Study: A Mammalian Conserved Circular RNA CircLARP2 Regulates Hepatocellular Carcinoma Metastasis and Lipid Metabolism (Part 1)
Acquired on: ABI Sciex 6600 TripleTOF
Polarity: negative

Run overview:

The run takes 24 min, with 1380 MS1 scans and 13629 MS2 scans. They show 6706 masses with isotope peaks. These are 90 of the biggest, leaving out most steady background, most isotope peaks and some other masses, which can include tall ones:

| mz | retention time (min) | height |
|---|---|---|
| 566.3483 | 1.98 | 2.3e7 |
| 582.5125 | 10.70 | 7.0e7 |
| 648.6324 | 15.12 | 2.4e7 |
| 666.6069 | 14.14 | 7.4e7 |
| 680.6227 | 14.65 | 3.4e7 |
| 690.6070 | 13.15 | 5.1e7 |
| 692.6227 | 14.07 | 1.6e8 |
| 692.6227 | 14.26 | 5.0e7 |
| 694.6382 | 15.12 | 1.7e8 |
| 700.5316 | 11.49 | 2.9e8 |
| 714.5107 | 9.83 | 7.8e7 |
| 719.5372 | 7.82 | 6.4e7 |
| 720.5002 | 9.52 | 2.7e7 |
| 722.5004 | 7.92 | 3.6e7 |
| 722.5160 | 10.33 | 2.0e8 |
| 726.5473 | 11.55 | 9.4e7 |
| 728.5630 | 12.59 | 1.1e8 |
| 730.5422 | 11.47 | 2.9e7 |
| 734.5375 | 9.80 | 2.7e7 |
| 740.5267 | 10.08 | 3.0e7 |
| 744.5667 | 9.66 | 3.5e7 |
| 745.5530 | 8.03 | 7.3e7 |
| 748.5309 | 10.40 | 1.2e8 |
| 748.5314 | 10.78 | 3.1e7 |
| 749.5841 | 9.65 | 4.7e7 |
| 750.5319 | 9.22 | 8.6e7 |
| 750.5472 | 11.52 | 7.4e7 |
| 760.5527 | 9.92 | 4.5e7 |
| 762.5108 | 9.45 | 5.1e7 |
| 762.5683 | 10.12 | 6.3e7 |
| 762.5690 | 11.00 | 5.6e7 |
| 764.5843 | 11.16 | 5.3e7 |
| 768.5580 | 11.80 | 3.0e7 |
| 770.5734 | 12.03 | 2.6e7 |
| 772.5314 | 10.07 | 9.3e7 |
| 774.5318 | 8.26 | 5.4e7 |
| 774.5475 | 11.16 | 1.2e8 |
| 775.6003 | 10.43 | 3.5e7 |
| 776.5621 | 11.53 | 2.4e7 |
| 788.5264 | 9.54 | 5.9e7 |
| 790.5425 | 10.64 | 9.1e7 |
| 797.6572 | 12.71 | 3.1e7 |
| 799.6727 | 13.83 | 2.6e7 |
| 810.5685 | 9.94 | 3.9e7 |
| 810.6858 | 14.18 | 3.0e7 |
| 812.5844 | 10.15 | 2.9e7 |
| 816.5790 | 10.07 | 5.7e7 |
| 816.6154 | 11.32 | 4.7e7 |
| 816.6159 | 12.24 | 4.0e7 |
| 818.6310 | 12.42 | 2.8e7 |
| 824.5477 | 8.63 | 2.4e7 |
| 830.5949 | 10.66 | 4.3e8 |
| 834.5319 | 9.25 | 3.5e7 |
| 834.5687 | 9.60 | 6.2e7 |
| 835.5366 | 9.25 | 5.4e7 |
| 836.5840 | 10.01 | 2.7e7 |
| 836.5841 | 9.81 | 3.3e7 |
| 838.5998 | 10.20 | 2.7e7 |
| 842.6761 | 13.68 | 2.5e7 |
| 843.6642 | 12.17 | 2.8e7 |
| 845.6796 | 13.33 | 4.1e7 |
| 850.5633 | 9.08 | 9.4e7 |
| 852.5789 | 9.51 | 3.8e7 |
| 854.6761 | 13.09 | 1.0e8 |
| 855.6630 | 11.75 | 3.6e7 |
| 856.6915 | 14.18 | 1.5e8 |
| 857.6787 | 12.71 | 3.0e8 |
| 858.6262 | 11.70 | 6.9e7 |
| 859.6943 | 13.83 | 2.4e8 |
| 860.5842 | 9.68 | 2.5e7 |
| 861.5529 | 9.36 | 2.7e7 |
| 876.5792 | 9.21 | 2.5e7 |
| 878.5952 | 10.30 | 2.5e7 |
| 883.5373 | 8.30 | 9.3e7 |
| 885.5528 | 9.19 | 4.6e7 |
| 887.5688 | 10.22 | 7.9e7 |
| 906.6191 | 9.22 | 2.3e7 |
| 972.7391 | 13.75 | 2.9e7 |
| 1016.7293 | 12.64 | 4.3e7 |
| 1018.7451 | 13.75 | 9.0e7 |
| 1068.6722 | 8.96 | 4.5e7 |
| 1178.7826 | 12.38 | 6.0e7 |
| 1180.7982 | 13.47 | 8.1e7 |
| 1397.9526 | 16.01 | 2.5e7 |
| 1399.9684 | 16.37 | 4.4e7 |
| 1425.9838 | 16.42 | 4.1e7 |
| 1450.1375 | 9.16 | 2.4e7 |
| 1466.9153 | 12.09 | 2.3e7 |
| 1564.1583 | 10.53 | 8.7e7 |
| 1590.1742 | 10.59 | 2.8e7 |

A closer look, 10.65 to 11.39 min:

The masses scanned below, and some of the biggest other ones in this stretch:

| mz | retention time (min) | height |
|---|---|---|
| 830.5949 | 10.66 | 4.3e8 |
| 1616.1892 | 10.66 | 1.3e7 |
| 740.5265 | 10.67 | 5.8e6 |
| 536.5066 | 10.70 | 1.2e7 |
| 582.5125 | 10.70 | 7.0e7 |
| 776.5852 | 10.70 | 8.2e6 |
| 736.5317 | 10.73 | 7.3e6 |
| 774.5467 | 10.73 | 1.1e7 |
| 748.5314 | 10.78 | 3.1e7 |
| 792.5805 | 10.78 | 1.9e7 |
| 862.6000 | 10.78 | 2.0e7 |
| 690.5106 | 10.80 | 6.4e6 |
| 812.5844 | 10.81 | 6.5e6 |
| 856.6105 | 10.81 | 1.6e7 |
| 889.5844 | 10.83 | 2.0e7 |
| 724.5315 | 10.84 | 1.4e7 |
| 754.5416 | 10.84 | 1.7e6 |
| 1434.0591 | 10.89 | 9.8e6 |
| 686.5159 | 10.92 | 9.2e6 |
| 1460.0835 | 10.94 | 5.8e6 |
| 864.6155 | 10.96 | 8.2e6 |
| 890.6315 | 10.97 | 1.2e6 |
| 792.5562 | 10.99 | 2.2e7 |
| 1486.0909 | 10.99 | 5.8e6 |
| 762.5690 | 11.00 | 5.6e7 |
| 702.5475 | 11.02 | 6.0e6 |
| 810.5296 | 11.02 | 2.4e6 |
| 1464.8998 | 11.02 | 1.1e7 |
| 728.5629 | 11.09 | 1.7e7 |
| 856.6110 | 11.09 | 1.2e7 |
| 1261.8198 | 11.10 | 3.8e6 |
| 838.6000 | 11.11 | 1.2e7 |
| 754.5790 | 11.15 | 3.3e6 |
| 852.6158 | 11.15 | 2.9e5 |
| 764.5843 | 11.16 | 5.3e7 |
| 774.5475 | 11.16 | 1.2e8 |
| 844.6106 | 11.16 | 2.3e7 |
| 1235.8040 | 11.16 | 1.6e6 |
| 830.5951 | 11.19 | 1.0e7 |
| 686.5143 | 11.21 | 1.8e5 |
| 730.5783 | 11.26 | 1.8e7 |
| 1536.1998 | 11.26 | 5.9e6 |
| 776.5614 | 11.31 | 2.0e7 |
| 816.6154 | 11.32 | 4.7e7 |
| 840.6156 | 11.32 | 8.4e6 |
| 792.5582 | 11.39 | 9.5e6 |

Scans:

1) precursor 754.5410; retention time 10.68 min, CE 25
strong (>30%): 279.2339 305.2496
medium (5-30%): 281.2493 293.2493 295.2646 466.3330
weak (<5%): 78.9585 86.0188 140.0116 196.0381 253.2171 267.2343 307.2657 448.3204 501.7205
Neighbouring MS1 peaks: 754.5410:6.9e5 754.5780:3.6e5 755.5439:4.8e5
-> Level 3: PE 37:3 | C42H78NO8P | [M-H]-.
Peaks:
- 466.3330 C23H49NO6P-
- 305.2496 C20H33O2-
- 295.2646 C19H35O2-
- 293.2493 C19H33O2-
- 281.2493 C18H33O2-
- 279.2339 C18H31O2-

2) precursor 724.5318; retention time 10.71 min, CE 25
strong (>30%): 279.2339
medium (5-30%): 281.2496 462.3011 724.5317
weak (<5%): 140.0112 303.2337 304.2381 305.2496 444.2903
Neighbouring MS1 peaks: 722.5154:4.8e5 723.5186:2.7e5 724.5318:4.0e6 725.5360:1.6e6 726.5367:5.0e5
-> Likely formula C41H76NO7P ([M-H]-, ion C41H75NO7P-).
Peaks:
- 724.5317 C41H75NO7P- (precursor)
- 462.3011 C23H45NO6P-
- 281.2496 C18H33O2-
- 279.2339 C18H31O2-

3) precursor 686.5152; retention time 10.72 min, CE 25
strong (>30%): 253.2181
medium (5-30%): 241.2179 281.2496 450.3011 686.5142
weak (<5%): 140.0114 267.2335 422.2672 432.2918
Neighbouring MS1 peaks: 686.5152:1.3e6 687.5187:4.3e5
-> Likely formula C38H74NO7P ([M-H]-, ion C38H73NO7P-).
Peaks:
- 686.5142 C38H73NO7P- (precursor)
- 450.3011 C22H45NO6P-
- 281.2496 C18H33O2-
- 253.2181 C16H29O2-
- 241.2179 C15H29O2-

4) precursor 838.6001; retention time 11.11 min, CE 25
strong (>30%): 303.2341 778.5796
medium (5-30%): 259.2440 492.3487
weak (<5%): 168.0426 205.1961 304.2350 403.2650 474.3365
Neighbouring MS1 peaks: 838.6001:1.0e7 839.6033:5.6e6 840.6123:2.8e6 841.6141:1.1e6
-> Likely formula C46H84NO7P ([M+HCOO]-, ion C47H85NO9P-).
Peaks:
- 778.5796 C45H81NO7P- (loss of C2H4O2)
- 492.3487 C25H51NO6P-
- 303.2341 C20H31O2-
- 259.2440 C19H31-

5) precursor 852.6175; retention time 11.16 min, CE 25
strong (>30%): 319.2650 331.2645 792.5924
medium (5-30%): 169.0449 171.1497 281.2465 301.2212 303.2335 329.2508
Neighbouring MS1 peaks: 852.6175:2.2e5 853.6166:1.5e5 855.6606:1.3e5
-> Ion formula probably C48H87NO9P-.
Peaks:
- 792.5924 C46H83NO7P- (loss of C2H4O2)
- 331.2645 C22H35O2-
- 319.2650 C21H35O2-
- 303.2335 C20H31O2-

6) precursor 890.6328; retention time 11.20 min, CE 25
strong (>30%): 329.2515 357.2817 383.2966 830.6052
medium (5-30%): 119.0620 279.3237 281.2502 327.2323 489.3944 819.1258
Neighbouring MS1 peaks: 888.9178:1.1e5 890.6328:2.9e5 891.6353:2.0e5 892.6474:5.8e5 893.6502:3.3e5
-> Ion formula probably C51H89NO9P-. A better scan would help confirm this.

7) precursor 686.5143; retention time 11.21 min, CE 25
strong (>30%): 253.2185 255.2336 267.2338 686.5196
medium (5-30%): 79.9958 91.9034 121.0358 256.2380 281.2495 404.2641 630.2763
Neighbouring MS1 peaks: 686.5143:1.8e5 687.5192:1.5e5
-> Candidate ion formulas, none certain: C40H68N3O6-, score 0.33. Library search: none.

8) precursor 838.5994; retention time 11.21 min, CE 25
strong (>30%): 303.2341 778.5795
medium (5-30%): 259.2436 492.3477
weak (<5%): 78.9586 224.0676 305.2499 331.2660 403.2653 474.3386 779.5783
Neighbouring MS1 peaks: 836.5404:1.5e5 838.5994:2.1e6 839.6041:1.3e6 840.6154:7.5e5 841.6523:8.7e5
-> Likely formula C46H84NO7P ([M+HCOO]-, ion C47H85NO9P-). Likely class: Glycerophospholipids.
Peaks:
- 778.5795 C45H81NO7P- (loss of C2H4O2)
- 492.3477 C25H51NO6P-
- 303.2341 C20H31O2-
- 259.2436 C19H31-

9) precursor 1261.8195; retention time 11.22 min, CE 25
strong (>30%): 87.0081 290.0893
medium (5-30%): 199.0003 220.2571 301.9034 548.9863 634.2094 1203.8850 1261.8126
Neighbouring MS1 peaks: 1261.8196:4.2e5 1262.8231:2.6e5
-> [M-H]- of C65H118N2O21; a weak lead is GM3 d18:1/24:1, CCCCCCCCC=CCCCCCCCCCCCCCC(=O)NC(COC1OC(CO)C(OC2OC(CO)C(O)C(OC3(C(=O)O)CC(O)C(NC(C)=O)C(C(O)C(O)CO)O3)C2O)C(O)C1O)C(O)C=CCCCCCCCCCCCCC or something close to it. Likely class: Sphingolipids.
Peaks:
- 1261.8126 C65H117N2O21- (precursor)
- 290.0893 C11H16NO8-
- 87.0081 C3H3O3-

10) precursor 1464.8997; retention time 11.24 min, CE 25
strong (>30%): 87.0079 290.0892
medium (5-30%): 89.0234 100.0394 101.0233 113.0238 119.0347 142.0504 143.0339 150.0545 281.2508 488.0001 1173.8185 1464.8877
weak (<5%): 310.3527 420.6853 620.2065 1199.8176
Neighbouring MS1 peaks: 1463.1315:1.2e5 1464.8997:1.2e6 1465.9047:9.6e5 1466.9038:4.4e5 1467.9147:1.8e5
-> Likely formula C73H131N3O26 ([M-H]-, ion C73H130N3O26-).
Peaks:
- 1464.8877 C73H130N3O26- (precursor)
- 1199.8176 C64H115N2O18-
- 1173.8185 C66H113N2O15-
- 290.0892 C11H16NO8-
- 119.0347 C4H7O4-

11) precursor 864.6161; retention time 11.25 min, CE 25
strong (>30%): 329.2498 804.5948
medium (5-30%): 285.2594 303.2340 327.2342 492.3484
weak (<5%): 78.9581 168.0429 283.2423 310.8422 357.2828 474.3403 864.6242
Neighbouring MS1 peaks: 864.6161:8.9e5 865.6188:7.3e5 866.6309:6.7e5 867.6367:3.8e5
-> Likely formula C48H86NO7P ([M+HCOO]-, ion C49H87NO9P-). Likely class: Glycerophospholipids.
Peaks:
- 864.6242 C49H87NO9P- (precursor)
- 804.5948 C47H83NO7P- (loss of C2H4O2)
- 492.3484 C25H51NO6P-
- 329.2498 C22H33O2-
- 327.2342 C22H31O2-
- 303.2340 C20H31O2-
- 285.2594 C21H33-

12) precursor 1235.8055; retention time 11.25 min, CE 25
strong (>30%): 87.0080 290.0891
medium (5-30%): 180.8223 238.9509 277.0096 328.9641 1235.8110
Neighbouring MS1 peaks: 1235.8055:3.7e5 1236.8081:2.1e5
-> [M-H]- of C63H116N2O21; a weak lead is GM3 d18:0/22:1, CCCCCCCCC=CCCCCCCCCCCCC(=O)NC(COC1OC(CO)C(OC2OC(CO)C(O)C(OC3(C(=O)O)CC(O)C(NC(C)=O)C(C(O)C(O)CO)O3)C2O)C(O)C1O)C(O)CCCCCCCCCCCCCCC or something close to it.
Peaks:
- 1235.8110 C63H115N2O21- (precursor)
- 290.0891 C11H16NO8-

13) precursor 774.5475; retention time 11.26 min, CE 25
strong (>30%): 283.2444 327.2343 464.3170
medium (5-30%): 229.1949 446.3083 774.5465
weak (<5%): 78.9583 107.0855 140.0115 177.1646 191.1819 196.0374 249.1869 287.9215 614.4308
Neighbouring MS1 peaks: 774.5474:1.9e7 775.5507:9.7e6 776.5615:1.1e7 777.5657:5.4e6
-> Composition C45H77NO7P-; not identified further. Likely class: Glycerophospholipids.
Peaks:
- 774.5465 C45H77NO7P- (precursor)
- 327.2343 C22H31O2-
- 283.2444 C21H31-

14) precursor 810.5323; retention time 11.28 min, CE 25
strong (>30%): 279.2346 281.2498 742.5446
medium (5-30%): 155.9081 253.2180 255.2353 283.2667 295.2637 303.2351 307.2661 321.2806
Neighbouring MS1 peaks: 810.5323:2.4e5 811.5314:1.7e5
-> Likely formula C43H76NO8P ([M+HCOO]-, ion C44H77NO10P-). Likely class: Glycerophospholipids.
Peaks:
- 321.2806 C21H37O2-
- 307.2661 C20H35O2-
- 281.2498 C18H33O2-
- 279.2346 C18H31O2-
- 253.2180 C16H29O2-

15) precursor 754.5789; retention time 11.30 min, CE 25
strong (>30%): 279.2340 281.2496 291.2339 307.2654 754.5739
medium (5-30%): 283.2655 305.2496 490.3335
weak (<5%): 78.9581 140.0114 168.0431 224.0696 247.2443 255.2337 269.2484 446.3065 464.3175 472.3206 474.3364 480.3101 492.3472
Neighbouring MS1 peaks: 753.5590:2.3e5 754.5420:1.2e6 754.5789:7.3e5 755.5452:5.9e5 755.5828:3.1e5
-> Likely formula C43H82NO7P ([M-H]-, ion C43H81NO7P-). The spectrum may be mixed.
Peaks:
- 754.5739 C43H81NO7P- (precursor)
- 472.3206 C25H47NO5P-
- 307.2654 C20H35O2-
- 305.2496 C20H33O2-
- 291.2339 C19H31O2-
- 283.2655 C18H35O2-
- 281.2496 C18H33O2-
- 279.2340 C18H31O2-

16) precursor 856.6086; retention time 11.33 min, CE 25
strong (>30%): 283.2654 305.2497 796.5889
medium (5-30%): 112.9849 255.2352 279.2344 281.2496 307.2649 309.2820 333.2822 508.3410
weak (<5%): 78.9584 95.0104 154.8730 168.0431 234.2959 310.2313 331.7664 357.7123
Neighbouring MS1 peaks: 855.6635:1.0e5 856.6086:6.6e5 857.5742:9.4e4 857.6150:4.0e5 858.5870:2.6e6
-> PC 38:3, C46H86NO8P, [M+HCOO]-; phosphatidylcholine by its class-specific fragments.
Peaks:
- 796.5889 C45H83NO8P- (loss of C2H4O2)
- 508.3410 C25H51NO7P-
- 307.2649 C20H35O2-
- 305.2497 C20H33O2-
- 283.2654 C18H35O2-
- 281.2496 C18H33O2-
- 279.2344 C18H31O2-
- 168.0431 C4H11NO4P-

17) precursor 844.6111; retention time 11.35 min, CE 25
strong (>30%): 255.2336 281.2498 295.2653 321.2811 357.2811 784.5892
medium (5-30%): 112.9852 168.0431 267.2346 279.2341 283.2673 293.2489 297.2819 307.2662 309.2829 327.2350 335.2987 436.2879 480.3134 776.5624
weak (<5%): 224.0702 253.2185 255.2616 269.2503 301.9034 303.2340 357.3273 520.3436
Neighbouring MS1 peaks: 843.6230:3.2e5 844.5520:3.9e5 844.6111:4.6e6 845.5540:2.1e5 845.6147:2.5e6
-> Fragments are those of a phosphatidylcholine. Mass fits PC 37:2, C45H86NO8P, as [M+HCOO]-.
Peaks:
- 784.5892 C44H83NO8P- (loss of C2H4O2)
- 776.5624 C45H79NO7P-
- 520.3436 C26H51NO7P-
- 436.2879 C28H38NO3-
- 357.2811 C24H37O2-
- 327.2350 C22H31O2-
- 321.2811 C21H37O2-
- 307.2662 C20H35O2-
- 303.2340 C20H31O2-
- 295.2653 C19H35O2-
- 293.2489 C19H33O2-
- 281.2498 C18H33O2-
- 279.2341 C18H31O2-
- 269.2503 C17H33O2-
- 267.2346 C17H31O2-
- 255.2336 C16H31O2-
- 224.0702 C7H15NO5P-
- 168.0431 C4H11NO4P-

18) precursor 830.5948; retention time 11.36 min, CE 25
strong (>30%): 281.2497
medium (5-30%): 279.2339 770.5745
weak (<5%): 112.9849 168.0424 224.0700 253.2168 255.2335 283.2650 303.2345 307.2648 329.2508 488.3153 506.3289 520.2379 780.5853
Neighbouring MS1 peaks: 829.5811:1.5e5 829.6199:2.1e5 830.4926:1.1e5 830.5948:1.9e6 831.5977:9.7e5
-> [M+HCOO]- of PC 18:1_18:1, C44H84NO8P (rule-based lipid annotation).
Peaks:
- 770.5745 C43H81NO8P- (loss of C2H4O2)
- 281.2497 C18H33O2-
- 279.2339 C18H31O2-

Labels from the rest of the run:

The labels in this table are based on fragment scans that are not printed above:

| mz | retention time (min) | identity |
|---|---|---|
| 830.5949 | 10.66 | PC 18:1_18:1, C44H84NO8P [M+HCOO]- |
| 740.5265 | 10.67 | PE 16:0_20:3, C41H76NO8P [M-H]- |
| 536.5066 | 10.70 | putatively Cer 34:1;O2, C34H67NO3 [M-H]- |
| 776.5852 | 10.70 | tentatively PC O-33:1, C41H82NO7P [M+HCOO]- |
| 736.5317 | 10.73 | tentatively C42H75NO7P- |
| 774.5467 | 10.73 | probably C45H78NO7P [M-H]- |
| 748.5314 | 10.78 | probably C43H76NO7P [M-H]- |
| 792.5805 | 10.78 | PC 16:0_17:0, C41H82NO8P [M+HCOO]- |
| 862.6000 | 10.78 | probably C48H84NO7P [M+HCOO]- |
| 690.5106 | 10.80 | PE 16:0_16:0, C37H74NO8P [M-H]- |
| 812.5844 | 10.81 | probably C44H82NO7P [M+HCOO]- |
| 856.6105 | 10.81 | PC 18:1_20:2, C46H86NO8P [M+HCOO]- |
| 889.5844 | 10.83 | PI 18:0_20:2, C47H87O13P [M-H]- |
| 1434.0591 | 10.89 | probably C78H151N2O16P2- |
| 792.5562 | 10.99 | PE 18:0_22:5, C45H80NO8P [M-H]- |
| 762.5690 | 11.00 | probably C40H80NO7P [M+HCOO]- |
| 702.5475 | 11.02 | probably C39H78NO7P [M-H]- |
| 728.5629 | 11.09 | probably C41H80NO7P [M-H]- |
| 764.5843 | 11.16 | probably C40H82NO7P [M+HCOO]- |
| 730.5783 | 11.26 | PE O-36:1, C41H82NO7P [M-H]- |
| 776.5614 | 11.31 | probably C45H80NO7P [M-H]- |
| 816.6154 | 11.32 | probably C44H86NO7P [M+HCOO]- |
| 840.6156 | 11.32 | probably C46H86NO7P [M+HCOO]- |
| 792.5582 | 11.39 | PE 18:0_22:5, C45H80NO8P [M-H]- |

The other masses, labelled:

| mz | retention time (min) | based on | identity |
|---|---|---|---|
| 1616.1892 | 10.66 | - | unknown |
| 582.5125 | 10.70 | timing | probably [M+HCOO]- of the molecule that gives 536.5066 (putatively Cer 34:1;O2) |
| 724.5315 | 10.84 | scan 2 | probably C41H76NO7P [M-H]- |
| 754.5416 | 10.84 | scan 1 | PE 37:3, C42H78NO8P [M-H]- |
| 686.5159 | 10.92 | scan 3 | probably C38H74NO7P [M-H]- |
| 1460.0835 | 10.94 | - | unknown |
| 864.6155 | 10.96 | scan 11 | probably C48H86NO7P [M+HCOO]- |
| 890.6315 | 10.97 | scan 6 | tentatively C51H89NO9P- |
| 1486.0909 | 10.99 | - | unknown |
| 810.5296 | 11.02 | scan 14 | probably C43H76NO8P [M+HCOO]- |
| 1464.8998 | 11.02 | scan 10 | probably C73H131N3O26 [M-H]- |
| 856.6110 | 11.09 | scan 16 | PC 38:3, C46H86NO8P [M+HCOO]- |
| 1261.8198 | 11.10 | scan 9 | tentatively GM3 d18:1/24:1 or an isomer, C65H118N2O21 [M-H]- |
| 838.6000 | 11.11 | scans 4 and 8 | probably C46H84NO7P [M+HCOO]- |
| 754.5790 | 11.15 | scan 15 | probably C43H82NO7P [M-H]- (the spectrum may be mixed) |
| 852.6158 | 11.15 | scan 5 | tentatively C48H87NO9P- |
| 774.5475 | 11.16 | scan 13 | C45H77NO7P- |
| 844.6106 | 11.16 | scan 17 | PC 37:2, C45H86NO8P [M+HCOO]- |
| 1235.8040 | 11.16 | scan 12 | tentatively GM3 d18:0/22:1 or an isomer, C63H116N2O21 [M-H]- |
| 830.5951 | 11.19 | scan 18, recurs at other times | PC 18:1_18:1, C44H84NO8P [M+HCOO]- (perhaps background, or a peak's tail) |
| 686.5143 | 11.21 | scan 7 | unknown |
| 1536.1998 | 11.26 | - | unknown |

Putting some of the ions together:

- At 10.70 min, 2 masses probably come from one molecule, putatively Cer 34:1;O2 (C34H67NO3): 536.5066 [M-H]- and 582.5125 [M+HCOO]-.